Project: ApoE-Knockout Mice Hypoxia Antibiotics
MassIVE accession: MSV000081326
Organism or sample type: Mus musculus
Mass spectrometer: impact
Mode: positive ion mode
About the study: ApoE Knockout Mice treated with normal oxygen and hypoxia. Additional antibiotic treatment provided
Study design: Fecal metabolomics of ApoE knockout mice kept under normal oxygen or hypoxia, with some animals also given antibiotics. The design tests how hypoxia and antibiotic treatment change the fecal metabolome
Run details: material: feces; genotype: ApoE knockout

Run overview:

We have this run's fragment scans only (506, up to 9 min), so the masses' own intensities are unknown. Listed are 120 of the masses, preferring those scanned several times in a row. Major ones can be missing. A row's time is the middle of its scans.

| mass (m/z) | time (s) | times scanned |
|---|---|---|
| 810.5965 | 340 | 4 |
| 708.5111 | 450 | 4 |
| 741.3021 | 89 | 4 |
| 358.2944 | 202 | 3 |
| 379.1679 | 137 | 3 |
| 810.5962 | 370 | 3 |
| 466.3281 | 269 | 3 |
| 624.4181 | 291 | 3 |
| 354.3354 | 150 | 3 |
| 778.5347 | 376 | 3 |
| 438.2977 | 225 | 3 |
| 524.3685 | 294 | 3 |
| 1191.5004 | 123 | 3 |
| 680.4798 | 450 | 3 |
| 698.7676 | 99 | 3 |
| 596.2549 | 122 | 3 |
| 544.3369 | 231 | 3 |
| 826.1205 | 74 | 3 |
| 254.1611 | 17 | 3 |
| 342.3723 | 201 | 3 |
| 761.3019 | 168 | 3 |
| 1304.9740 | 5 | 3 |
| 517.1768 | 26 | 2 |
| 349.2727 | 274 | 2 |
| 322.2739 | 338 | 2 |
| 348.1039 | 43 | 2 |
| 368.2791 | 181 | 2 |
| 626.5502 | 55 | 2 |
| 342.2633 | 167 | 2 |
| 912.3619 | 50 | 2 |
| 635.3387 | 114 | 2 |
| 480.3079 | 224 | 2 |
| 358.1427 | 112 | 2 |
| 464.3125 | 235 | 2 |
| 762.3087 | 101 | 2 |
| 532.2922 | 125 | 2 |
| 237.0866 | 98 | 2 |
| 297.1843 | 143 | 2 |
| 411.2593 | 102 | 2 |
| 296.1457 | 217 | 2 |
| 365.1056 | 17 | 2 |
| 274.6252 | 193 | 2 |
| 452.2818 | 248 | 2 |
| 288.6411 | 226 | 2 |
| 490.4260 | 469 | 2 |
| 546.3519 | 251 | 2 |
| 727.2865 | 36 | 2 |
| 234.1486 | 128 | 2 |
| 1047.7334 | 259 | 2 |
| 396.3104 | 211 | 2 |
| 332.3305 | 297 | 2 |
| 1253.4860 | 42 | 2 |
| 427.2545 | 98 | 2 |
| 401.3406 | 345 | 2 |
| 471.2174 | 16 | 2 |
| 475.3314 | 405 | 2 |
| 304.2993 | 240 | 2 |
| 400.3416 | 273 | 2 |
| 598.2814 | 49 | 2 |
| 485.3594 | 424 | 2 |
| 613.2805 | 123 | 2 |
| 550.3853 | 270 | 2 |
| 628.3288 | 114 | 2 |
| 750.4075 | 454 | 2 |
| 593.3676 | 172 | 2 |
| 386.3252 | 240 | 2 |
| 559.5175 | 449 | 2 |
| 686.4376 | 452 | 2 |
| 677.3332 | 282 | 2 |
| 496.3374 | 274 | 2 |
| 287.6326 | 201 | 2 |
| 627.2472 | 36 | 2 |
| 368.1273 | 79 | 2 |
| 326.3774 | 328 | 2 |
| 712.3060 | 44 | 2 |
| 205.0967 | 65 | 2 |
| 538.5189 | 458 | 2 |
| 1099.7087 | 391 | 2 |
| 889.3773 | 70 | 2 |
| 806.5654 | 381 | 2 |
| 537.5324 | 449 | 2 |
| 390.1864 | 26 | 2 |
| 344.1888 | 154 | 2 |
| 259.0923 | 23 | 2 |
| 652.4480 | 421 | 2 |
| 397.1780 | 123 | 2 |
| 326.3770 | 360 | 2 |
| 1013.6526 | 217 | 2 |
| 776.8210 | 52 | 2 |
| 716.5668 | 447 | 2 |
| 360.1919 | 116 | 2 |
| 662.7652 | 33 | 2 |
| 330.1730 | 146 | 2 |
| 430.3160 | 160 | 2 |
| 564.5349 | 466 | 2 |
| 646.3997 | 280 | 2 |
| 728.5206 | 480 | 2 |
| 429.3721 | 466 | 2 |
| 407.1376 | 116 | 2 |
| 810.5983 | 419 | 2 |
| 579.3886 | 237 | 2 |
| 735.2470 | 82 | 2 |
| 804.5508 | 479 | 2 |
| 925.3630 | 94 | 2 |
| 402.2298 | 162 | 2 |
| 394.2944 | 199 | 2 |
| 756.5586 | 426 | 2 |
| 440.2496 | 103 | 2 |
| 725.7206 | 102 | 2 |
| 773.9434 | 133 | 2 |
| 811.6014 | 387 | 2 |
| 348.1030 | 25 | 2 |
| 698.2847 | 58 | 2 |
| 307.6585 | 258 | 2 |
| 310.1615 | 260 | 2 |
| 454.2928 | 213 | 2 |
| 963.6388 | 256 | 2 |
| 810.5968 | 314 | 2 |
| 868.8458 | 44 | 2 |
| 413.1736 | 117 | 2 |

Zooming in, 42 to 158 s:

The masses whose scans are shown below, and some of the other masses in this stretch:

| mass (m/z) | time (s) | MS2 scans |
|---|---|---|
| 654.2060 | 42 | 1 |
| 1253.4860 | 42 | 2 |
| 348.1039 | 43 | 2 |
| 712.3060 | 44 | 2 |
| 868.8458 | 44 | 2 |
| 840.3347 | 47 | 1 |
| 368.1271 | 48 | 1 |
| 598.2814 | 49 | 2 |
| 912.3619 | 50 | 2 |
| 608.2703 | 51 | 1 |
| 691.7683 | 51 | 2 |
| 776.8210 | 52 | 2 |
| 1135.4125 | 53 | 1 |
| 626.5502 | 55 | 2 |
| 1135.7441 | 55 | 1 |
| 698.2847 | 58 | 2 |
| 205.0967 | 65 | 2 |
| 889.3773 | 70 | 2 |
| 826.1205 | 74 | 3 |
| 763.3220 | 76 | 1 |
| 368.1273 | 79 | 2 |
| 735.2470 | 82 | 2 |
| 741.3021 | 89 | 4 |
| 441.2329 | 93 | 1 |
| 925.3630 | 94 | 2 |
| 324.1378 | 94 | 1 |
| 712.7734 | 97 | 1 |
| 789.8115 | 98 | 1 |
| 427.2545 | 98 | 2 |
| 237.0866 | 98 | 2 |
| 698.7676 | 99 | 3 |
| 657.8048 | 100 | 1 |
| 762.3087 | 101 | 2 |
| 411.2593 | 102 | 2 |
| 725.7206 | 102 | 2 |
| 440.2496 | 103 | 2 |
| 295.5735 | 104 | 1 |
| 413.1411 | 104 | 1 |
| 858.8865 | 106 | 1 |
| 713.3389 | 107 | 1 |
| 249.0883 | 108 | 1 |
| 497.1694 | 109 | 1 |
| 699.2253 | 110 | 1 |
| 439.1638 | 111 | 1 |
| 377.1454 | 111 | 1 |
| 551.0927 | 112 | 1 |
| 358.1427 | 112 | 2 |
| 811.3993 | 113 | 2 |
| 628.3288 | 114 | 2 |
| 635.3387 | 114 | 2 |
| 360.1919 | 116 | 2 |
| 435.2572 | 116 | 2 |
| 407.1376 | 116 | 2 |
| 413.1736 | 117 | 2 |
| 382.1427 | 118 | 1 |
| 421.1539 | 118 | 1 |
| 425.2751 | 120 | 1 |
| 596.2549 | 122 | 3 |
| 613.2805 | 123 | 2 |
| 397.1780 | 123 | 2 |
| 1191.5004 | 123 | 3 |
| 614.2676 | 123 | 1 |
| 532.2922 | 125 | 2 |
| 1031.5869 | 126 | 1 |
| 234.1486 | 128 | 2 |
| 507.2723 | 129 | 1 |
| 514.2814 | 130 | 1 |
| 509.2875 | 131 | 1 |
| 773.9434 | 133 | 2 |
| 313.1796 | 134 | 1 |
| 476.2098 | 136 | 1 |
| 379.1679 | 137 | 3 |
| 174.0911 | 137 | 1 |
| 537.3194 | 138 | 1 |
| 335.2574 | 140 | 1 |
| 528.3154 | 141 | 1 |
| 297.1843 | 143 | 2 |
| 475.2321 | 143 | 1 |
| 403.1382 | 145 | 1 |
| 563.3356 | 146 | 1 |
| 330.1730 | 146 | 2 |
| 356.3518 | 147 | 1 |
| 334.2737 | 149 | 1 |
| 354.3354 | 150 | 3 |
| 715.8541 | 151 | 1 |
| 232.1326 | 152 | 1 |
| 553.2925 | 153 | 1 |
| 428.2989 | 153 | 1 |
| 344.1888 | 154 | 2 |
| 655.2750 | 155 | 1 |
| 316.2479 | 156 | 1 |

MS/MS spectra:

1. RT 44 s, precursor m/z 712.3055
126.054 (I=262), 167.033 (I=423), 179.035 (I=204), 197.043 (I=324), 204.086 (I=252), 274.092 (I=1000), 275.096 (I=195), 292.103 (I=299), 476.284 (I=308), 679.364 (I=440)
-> No confident formula. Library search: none.

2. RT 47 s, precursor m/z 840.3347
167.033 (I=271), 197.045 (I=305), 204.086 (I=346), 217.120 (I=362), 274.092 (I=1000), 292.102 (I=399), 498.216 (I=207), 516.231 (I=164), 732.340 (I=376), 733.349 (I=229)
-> Mass differences fit C12H20O10 to 516.231. No confident formula. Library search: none.

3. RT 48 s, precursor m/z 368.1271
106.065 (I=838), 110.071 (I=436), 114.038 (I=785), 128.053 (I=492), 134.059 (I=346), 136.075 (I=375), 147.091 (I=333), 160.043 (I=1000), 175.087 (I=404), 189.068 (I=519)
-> Likely formula C16H21N3O5S ([M+H]+, ion C16H22N3O5S+). Estimated probability 0.88.
Ranked candidates for C16H21N3O5S [M+H]+: CC1(C)SC(C(NC(=O)C(N)c2ccccc2)C(=O)O)NC1C(=O)O (0.48); not listed (0.52)
Assigned peaks: 106.065 C7H8N+; 110.071 C5H8N3+; 114.038 C5H8NS+; 128.053 C6H10NS+; 134.059 C8H8NO+; 136.075 C8H10NO+; 147.091 C9H11N2+; 160.043 C6H10NO2S+; 175.087 C10H11N2O+ (C6H11NO4S lost); 189.068 C7H13N2O2S+ (C9H9NO3 lost)

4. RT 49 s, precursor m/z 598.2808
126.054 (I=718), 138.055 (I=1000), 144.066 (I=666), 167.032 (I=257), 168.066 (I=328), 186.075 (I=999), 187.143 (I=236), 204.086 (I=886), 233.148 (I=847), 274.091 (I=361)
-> Likely formula C24H43N3O14 ([M+H]+, ion C24H44N3O14+). Estimated probability 0.93. Likely class: Organooxygen compounds. This scan alone may not settle the call.
Ranked candidates for C24H43N3O14 [M+H]+: CCC(C)C(NC(=O)C(N)C(C)OC1OC(CO)C(O)C(OC2OC(CO)C(O)C(O)C2O)C1NC(C)=O)C(=O)O (in silico) (0.07); CC(=O)NC1C(OC(C)C(N)C(=O)NC(CC(C)C)C(=O)O)OC(CO)C(O)C1OC1OC(CO)C(O)C(O)C1O (in silico) (0.03); not listed (0.90)
Assigned peaks: 126.054 C6H8NO2+; 138.055 C7H8NO2+; 144.066 C6H10NO3+; 167.032 C6H5N3O3+•; 168.066 C8H10NO3+; 186.075 C8H12NO4+; 187.143 C9H19N2O2+; 204.086 C8H14NO5+; 233.148 C10H21N2O4+; 274.091 C11H16NO7+

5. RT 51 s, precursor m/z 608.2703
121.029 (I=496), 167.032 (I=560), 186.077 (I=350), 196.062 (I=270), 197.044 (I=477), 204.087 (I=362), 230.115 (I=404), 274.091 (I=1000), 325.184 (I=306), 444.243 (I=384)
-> No confident formula. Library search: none.

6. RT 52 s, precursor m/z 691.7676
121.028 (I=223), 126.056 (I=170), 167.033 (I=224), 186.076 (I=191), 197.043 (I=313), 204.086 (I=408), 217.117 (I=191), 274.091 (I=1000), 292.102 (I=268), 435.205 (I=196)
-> No confident formula. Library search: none.

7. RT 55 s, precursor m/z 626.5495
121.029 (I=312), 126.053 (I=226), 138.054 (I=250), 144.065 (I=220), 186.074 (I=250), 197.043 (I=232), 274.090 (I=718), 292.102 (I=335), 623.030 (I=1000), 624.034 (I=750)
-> Fragments with one fitting formula: 144.065 C6H10NO3+. No confident formula. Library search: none.

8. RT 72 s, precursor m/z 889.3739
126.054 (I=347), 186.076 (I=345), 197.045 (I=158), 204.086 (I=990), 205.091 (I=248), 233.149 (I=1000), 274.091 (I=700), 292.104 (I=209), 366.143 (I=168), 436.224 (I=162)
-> Best ion formula, uncertain: C35H61N4O22+. Estimated probability 0.71.
Assigned peaks: 126.054 C6H8NO2+; 186.076 C8H12NO4+; 204.086 C8H14NO5+; 233.149 C10H21N2O4+; 274.091 C11H16NO7+; 366.143 C20H20N3O4+

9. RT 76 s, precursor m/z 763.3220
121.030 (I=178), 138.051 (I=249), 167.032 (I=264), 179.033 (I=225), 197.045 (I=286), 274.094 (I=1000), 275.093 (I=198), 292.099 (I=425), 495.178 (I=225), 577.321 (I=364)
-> No confident formula. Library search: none.

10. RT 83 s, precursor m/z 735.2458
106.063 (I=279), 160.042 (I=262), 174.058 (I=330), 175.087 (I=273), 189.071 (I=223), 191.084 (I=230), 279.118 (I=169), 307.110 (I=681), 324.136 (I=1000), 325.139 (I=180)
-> Best ion formula, uncertain: C32H43N6O10S2+. Estimated probability 0.89. Likely class: Carboxylic acids and derivatives.
Assigned peaks: 160.042 C6H10NO2S+; 174.058 C7H12NO2S+; 175.087 C10H11N2O+

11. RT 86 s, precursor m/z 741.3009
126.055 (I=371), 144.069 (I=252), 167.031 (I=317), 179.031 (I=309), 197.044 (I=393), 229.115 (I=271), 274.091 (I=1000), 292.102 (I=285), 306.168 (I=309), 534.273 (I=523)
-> Fragments with one fitting formula: 126.055 C6H8NO2+. No confident formula. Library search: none.

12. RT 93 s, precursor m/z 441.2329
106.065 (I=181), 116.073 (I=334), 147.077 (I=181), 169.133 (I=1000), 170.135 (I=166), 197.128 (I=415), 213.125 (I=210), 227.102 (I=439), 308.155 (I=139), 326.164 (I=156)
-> Best ion formula, uncertain: C20H33N4O7+. This scan alone may not settle the call. Estimated probability 0.90.
Assigned peaks: 106.065 C7H8N+; 147.077 C5H11N2O3+; 169.133 C9H17N2O+; 197.128 C10H17N2O2+; 213.125 C13H15N3+•; 227.102 C10H15N2O4+; 326.164 C19H22N2O3+•

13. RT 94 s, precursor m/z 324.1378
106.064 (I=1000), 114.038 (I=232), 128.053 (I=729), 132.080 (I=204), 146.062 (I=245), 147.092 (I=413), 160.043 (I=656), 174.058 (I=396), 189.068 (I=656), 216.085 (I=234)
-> [M+H]+ of C15H21N3O3S, probably CC1(C)SC(CNC(=O)C(N)c2ccccc2)NC1C(=O)O. Estimated probability 0.76.
Ranked candidates for C15H21N3O3S [M+H]+: CC1(C)SC(CNC(=O)C(N)c2ccccc2)NC1C(=O)O (0.76); not listed (0.24)
Assigned peaks: 106.064 C7H8N+ (piece *C(N)c1ccccc1); 114.038 C5H8NS+; 128.053 C6H10NS+ (C9H12N2O3 lost); 132.080 C9H10N+ (C6H12N2O3S lost); 147.092 C9H11N2+ (C6H11NO3S lost); 160.043 C6H10NO2S+ (piece *C1NC(C(=O)O)C(C)(C)S1); 174.058 C7H12NO2S+ (piece *CC1NC(C(=O)O)C(C)(C)S1); 189.068 C7H13N2O2S+ (piece *NCC1NC(C(=O)O)C(C)(C)S1); 216.085 C13H14NS+ (C2H8N2O3 lost)

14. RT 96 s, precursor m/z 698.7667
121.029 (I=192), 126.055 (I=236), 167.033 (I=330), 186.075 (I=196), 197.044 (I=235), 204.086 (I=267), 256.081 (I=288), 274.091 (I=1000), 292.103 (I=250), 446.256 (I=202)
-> No confident formula. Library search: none.

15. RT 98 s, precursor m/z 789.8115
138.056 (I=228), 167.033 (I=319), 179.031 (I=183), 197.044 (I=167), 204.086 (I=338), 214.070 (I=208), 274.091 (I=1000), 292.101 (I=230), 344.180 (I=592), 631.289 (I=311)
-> No confident formula. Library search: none.

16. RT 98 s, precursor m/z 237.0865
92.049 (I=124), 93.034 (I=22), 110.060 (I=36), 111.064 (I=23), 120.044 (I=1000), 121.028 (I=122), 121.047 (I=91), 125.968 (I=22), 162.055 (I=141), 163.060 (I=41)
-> [M+H]+ of C11H12N2O4, probably 2-[(4-acetamidobenzoyl)amino]acetic acid, CC(=O)Nc1ccc(C(=O)NCC(=O)O)cc1. Estimated probability 0.74. Likely class: Benzene and substituted derivatives.
Ranked candidates for C11H12N2O4 [M+H]+: 2-[(4-acetamidobenzoyl)amino]acetic acid, CC(=O)Nc1ccc(C(=O)NCC(=O)O)cc1 (0.74); not listed (0.26)
Assigned peaks: 92.049 C6H6N+ (C5H7NO4 lost); 120.044 C7H6NO+ (C4H7NO3 lost); 121.028 C7H5O2+ (C4H8N2O2 lost); 162.055 C9H8NO2+ (piece *C(=O)c1ccc(NC(C)=O)cc1)

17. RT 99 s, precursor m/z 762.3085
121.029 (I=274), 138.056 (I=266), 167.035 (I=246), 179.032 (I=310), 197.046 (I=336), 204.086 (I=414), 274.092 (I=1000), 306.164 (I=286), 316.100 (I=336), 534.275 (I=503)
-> Fragments with one fitting formula: 138.056 C7H8NO2+. No confident formula. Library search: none.

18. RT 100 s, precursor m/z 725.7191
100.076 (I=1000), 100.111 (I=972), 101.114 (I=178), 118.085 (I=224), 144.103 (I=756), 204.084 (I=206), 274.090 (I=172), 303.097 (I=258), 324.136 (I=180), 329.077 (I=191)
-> Fragments with one fitting formula: 144.103 C7H14NO2+, 118.085 C5H12NO2+, 100.111 C6H14N+, 100.076 C5H10NO+. No confident formula. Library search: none.

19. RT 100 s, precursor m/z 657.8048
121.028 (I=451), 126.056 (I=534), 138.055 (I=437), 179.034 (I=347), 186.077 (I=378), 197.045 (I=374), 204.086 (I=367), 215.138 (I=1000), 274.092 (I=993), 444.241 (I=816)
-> Fragments with one fitting formula: 126.056 C6H8NO2+. No confident formula. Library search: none.

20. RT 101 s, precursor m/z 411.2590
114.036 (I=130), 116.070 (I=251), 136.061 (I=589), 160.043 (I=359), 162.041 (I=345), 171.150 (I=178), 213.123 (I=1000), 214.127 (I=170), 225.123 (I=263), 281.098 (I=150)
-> Likely CC(C)C(N)C(=O)NC(C(=O)N1CCCC1C(=O)N1CCCC1C(=O)O)C(C)C or a close isomer (C20H34N4O5, [M+H]+). Estimated probability 0.71. Likely class: Polypeptides.
Assigned peaks: 116.070 C5H10NO2+; 136.061 C4H10NO4+; 171.150 C9H19N2O+; 213.123 C10H17N2O3+ (C10H18N2O2 lost); 225.123 C11H17N2O3+ (C9H18N2O2 lost)

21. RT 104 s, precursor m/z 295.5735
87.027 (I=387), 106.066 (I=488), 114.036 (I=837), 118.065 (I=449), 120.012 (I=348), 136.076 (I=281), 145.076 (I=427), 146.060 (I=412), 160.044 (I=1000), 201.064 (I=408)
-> No confident formula. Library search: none.

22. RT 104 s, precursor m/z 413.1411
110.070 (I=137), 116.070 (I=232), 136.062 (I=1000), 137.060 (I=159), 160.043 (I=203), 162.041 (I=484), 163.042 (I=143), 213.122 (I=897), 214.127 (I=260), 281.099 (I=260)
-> Tentatively N6-Threonylcarbamoyladenosine, CC(O)C(NC(=O)Nc1ncnc2c1ncn2C1OC(CO)C(O)C1O)C(=O)O (C15H20N6O8, [M+H]+). Estimated probability 0.64.
Ranked candidates for C15H20N6O8 [M+H]+: N6-Threonylcarbamoyladenosine, CC(O)C(NC(=O)Nc1ncnc2c1ncn2C1OC(CO)C(O)C1O)C(=O)O (0.64); CC(O)C(NC(=O)Nc1ncnc2c1ncn2C1(CO)OCC(O)C1O)C(=O)O (0.03); not listed (0.33)
Assigned peaks: 110.070 C5H8N3+; 116.070 C5H10NO2+; 136.062 C5H6N5+; 137.060 C8H9O2+; 213.122 C10H17N2O3+; 281.099 C10H13N6O4+ (C5H8O4 lost)

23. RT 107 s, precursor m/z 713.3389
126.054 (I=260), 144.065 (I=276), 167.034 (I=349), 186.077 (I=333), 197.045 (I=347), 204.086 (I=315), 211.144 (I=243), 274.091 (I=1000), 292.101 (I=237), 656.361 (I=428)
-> Fragments with one fitting formula: 144.065 C6H10NO3+. No confident formula. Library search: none.

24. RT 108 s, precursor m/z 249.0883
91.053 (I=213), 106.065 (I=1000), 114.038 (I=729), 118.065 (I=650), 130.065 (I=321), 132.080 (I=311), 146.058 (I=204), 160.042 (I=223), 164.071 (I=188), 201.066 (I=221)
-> Fragments with one fitting formula: 132.080 C9H10N+, 130.065 C9H8N+, 118.065 C8H8N+, 106.065 C7H8N+, 91.053 C7H7+. Commonly read as 130.065 (indole methylene), 91.053 (benzyl or tropylium), though other structures fit. No confident formula. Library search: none.

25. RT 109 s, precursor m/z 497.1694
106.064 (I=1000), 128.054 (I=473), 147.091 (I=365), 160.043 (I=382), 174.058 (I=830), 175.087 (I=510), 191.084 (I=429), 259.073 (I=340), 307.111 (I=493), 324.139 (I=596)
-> Likely calcium adduct ion: CaC17H35N3O9S+. Estimated probability 0.57.

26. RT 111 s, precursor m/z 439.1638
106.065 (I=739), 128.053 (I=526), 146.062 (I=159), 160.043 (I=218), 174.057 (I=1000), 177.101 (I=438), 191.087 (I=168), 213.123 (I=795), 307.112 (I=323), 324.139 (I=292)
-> Likely formula C19H26N4O6S ([M+H]+, ion C19H27N4O6S+). This scan alone may not settle the call. Estimated probability 0.85.
Assigned peaks: 106.065 C7H8N+; 128.053 C6H10NS+; 160.043 C6H10NO2S+; 177.101 C10H13N2O+; 191.087 C12H15S+; 213.123 C10H17N2O3+; 307.112 C15H19N2O3S+ (C4H8N2O3 lost)

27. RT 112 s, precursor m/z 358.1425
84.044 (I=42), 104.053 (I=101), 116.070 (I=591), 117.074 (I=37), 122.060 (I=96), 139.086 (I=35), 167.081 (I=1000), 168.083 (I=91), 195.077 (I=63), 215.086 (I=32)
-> Likely formula C15H23N3O5S ([M+H]+, ion C15H24N3O5S+). Estimated probability 0.84.
Ranked candidates: CSCCC(NC(=O)C1CCC(=O)N1)C(=O)N1CCCC1C(=O)O as [M+H]+ (in silico) (0.20); Glu-Met-Pro, CSCCC(NC(=O)C(N)CCC(=O)O)C(=O)N1CCCC1C(=O)O as [M+H-H2O]+ (0.04); not listed (0.76)
Assigned peaks: 84.044 C4H6NO+; 104.053 C4H10NS+; 116.070 C5H10NO2+; 122.060 C7H8NO+; 167.081 C8H11N2O2+ (C7H13NO3S lost); 195.077 C9H11N2O3+ (C6H13NO2S lost)

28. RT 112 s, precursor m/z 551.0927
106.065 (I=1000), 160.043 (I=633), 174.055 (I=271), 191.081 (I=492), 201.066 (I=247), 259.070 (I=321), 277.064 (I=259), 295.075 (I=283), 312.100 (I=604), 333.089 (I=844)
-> Fragments with one fitting formula: 106.065 C7H8N+. No confident formula. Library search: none.

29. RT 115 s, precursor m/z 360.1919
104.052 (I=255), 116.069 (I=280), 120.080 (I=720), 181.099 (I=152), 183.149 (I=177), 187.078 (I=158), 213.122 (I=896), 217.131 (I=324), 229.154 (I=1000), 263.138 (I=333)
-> Likely formula C19H25N3O4 ([M+H]+, ion C19H26N3O4+). Estimated probability 0.73.
Ranked candidates for C19H25N3O4 [M+H]+: Phe-Pro-Pro, NC(Cc1ccccc1)C(=O)N1CCCC1C(=O)N1CCCC1C(=O)O (0.18); Pro-Phe-Pro, O=C(NC(Cc1ccccc1)C(=O)N1CCCC1C(=O)O)C1CCCN1 (0.03); not listed (0.79)
Assigned peaks: 116.069 C5H10NO2+; 120.080 C8H10N+; 183.149 C10H19N2O+ (C9H7NO3 lost); 213.122 C10H17N2O3+ (C9H9NO lost); 229.154 C11H21N2O3+ (C8H5NO lost); 263.138 C14H19N2O3+ (C5H7NO lost)

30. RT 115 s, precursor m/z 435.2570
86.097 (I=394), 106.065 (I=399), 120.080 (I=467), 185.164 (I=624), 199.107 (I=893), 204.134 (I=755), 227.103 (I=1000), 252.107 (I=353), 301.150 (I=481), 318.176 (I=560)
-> Fragments with one fitting formula: 120.080 C8H10N+, 106.065 C7H8N+, 86.097 C5H12N+. Commonly read as 120.080 (phenylalanine immonium), 86.097 (leucine or isoleucine immonium), though other structures fit. No confident formula. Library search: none.

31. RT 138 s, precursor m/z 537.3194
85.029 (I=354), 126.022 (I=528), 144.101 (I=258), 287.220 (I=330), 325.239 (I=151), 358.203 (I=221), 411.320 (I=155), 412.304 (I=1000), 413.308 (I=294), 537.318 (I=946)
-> Likely formula C25H48N2O8S ([M+H]+, ion C25H49N2O8S+). Estimated probability 0.93. Likely class: Fatty Acyls.
Ranked candidates for C25H48N2O8S [M+H]+: C[N+](C)(C)CC(CC(=O)[O-])OC(=O)CCCCCCCCCCCCCCC(=O)NCCS(=O)(=O)O (in silico) (0.22); not listed (0.78)
Assigned peaks: 85.029 C4H5O2+; 126.022 C2H8NO3S+; 144.101 C7H14NO2+; 287.220 C16H31O4+; 358.203 C18H32NO4S+ (C7H17NO4 lost); 411.320 C23H43N2O4+ (C2H6O4S lost); 412.304 C23H42NO5+ (C2H7NO3S lost); 537.318 C25H49N2O8S+ precursor

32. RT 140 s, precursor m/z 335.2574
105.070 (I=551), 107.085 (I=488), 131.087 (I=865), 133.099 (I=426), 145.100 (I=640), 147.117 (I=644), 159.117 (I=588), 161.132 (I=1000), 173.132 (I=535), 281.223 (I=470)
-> Likely formula C21H34O3 ([M+H]+, ion C21H35O3+). Estimated probability 0.92. Likely class: Steroids and steroid derivatives.
Assigned peaks: 105.070 C8H9+; 107.085 C8H11+; 145.100 C11H13+ (C10H22O3 lost); 147.117 C11H15+ (C10H20O3 lost); 159.117 C12H15+ (C9H20O3 lost); 161.132 C12H17+ (C9H18O3 lost); 173.132 C13H17+ (C8H18O3 lost)

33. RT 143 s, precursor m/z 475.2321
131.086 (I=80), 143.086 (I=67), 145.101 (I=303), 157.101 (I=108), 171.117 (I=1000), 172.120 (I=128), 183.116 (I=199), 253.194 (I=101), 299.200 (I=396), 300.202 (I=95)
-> Likely formula C26H34O8 ([M+H]+, ion C26H35O8+). Estimated probability 0.92.
Assigned peaks: 131.086 C10H11+; 143.086 C11H11+; 145.101 C11H13+; 157.101 C12H13+; 171.117 C13H15+; 183.116 C14H15+; 253.194 C19H25+; 299.200 C20H27O2+ (C6H8O6 lost)

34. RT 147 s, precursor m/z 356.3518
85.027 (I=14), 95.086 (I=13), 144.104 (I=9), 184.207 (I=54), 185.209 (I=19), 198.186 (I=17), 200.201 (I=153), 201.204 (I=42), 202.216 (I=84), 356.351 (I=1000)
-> Composition C22H46NO2+; not identified further. Estimated probability 0.98.
Assigned peaks: 85.027 C4H5O2+; 95.086 C7H11+; 184.207 C12H26N+ (C10H20O2 lost); 200.201 C12H26NO+ (C10H20O lost); 202.216 C12H28NO+ (C10H18O lost); 356.351 C22H46NO2+ precursor

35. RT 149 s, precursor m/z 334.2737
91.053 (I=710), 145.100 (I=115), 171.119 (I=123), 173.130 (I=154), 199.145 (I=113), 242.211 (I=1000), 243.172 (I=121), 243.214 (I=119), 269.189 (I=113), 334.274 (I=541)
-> Composition C21H36NO2+; not identified further. Estimated probability 0.94.
Ranked candidates: CC12CCC(O)CC1=CCC1C2CCC2(C)C1CCC2(O)CCN as [M+H]+ (0.08); pregnenolone, CC(=O)C1CCC2C3CC=C4CC(O)CCC4(C)C3CCC12C as [M+NH4]+ (0.06); CC1=C2CC(O)CCC2(C)C2CCC3(C)C(CCC3(O)CN)C2C1 as [M+H]+ (0.05); not listed (0.81)
Assigned peaks: 91.053 C7H7+; 242.211 C14H28NO2+ (C7H8 lost); 334.274 C21H36NO2+ precursor

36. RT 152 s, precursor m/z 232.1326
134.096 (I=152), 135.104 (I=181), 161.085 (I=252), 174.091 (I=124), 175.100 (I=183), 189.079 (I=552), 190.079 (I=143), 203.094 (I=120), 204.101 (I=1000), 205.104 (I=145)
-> Composition C14H18NO2+; not identified further. Estimated probability 0.99.
Ranked candidates for C14H17NO2 [M+H]+: 6-ethoxy-2,2,4-trimethylquinolin-8-one, CCOC1=CC(=O)C2=NC(C)(C)C=C(C)C2=C1 (0.16); not listed (0.84)
Assigned peaks: 134.096 C9H12N+ (C5H6O2 lost); 135.104 C9H13N+•; 174.091 C11H12NO+ (C3H6O lost); 189.079 C11H11NO2+•; 203.094 C12H13NO2+•; 204.101 C12H14NO2+ (C2H4 lost)

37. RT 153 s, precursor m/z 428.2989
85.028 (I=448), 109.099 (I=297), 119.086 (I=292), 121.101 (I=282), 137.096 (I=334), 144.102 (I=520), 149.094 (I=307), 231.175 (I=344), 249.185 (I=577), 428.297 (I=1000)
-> Level 3: CAR 16:2;O2 | C23H41NO6 | [M+H]+.
Assigned peaks: 85.028 C4H5O2+; 119.086 C9H11+; 121.101 C9H13+; 137.096 C9H13O+; 144.102 C7H14NO2+; 231.175 C16H23O+; 249.185 C16H25O2+ (C7H17NO4 lost); 428.297 C23H42NO6+ precursor

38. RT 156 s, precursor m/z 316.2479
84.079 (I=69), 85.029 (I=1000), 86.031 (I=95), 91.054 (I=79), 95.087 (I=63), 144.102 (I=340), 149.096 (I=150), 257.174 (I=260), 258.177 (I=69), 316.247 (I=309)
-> Fragments are those of a acylcarnitine. Mass fits CAR 10:0, C17H33NO4, as [M+H]+. Branching and the place of the chain on the backbone are not determined.
Assigned peaks: 85.029 C4H5O2+; 91.054 C7H7+; 144.102 C7H14NO2+ (C10H20O2 lost); 149.096 C10H13O+; 257.174 C14H25O4+ (C3H9N lost); 316.247 C17H34NO4+ precursor

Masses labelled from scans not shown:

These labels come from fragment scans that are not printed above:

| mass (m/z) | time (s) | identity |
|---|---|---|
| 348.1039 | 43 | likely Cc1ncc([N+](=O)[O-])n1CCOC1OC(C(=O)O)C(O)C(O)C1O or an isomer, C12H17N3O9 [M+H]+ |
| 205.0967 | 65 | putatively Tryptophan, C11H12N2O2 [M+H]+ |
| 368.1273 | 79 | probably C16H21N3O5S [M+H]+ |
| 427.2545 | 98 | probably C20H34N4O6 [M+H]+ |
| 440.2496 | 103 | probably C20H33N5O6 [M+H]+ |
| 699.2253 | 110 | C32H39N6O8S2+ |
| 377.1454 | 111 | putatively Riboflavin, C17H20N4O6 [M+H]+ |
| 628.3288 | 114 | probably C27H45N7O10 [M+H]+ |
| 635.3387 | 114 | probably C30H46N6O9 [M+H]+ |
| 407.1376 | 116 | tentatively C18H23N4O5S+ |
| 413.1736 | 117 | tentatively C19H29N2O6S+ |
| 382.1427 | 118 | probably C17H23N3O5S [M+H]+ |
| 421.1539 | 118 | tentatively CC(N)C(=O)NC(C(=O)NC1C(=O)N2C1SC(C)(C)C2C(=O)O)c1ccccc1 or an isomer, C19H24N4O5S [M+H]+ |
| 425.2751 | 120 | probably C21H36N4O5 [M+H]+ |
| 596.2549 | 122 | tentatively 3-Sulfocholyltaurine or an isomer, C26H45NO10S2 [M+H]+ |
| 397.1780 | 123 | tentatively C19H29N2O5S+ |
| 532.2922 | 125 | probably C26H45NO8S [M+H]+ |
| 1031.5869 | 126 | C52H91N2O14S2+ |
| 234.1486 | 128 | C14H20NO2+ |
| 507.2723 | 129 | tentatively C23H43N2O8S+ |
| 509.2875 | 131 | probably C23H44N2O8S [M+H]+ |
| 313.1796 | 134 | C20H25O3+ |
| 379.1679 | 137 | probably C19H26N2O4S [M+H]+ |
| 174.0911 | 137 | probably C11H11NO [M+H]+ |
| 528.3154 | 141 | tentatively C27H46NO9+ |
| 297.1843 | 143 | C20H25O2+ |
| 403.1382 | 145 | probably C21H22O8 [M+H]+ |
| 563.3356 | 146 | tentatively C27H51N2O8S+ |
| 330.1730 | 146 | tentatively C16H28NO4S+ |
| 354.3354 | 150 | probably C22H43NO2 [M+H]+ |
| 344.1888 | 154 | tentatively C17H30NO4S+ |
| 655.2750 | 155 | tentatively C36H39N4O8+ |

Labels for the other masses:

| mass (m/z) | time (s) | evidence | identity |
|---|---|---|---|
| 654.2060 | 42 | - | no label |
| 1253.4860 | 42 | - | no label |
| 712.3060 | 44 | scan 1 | no label |
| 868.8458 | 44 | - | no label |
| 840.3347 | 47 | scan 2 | no label |
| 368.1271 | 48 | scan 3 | probably C16H21N3O5S [M+H]+ |
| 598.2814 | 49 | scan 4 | probably C24H43N3O14 [M+H]+ |
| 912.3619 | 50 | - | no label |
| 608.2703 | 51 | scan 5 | no label |
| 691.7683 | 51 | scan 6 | no label |
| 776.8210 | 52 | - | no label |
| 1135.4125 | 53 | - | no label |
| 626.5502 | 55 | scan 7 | no label |
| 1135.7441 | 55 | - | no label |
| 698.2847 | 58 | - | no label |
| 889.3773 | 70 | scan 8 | tentatively C35H61N4O22+ |
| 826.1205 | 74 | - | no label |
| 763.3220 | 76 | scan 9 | no label |
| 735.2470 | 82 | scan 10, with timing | probably [2M+H]+ of the molecule that gives 368.1273 (C16H21N3O5S) |
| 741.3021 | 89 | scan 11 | no label |
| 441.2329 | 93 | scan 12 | tentatively C20H33N4O7+ |
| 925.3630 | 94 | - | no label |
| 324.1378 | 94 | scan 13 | likely CC1(C)SC(CNC(=O)C(N)c2ccccc2)NC1C(=O)O, C15H21N3O3S [M+H]+ |
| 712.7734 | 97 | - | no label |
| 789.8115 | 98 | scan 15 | no label |
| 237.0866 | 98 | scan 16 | likely 2-[(4-acetamidobenzoyl)amino]acetic acid, C11H12N2O4 [M+H]+ |
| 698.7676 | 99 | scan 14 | no label |
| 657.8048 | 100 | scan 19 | no label |
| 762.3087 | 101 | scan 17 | no label |
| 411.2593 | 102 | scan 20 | likely CC(C)C(N)C(=O)NC(C(=O)N1CCCC1C(=O)N1CCCC1C(=O)O)C(C)C or an isomer, C20H34N4O5 [M+H]+ |
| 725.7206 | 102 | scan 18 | no label |
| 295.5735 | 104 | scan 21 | no label |
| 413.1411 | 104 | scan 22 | tentatively N6-Threonylcarbamoyladenosine, C15H20N6O8 [M+H]+ |
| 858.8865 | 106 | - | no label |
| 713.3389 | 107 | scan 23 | no label |
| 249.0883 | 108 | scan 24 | no label |
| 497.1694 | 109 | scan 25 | probably a calcium adduct ion |
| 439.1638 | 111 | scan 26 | probably C19H26N4O6S [M+H]+ |
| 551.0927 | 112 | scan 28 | no label |
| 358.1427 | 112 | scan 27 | probably C15H23N3O5S [M+H]+ |
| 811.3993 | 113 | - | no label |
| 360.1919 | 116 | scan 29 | probably C19H25N3O4 [M+H]+ |
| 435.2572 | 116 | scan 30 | no label |
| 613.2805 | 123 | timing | probably [M+NH4]+ of the molecule that gives 596.2549 (tentatively 3-Sulfocholyltaurine or an isomer) |
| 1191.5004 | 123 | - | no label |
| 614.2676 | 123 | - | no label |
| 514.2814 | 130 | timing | probably [M+H-H2O]+ of the molecule that gives 532.2922 (C26H45NO8S) |
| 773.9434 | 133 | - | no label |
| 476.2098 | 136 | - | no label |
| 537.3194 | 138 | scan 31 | probably C25H48N2O8S [M+H]+ |
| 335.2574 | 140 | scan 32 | probably C21H34O3 [M+H]+ |
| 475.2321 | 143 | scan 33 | probably C26H34O8 [M+H]+ |
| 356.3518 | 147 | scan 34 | C22H46NO2+ |
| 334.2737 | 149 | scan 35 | C21H36NO2+ |
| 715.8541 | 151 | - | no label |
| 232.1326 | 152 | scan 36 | C14H18NO2+ |
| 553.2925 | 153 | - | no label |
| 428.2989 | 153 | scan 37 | CAR 16:2;O2, C23H41NO6 [M+H]+ |
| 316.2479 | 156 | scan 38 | CAR 10:0, C17H33NO4 [M+H]+ |

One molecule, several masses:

- At 79 s, 2 masses probably come from one molecule, C16H21N3O5S: 368.1273 [M+H]+ and 735.2470 [2M+H]+.
- At 122 s, 2 masses probably come from one molecule, tentatively 3-Sulfocholyltaurine or an isomer (C26H45NO10S2): 596.2549 [M+H]+ and 613.2805 [M+NH4]+.
- At 125 s, 2 masses probably come from one molecule, C26H45NO8S: 532.2922 [M+H]+ and 514.2814 [M+H-H2O]+.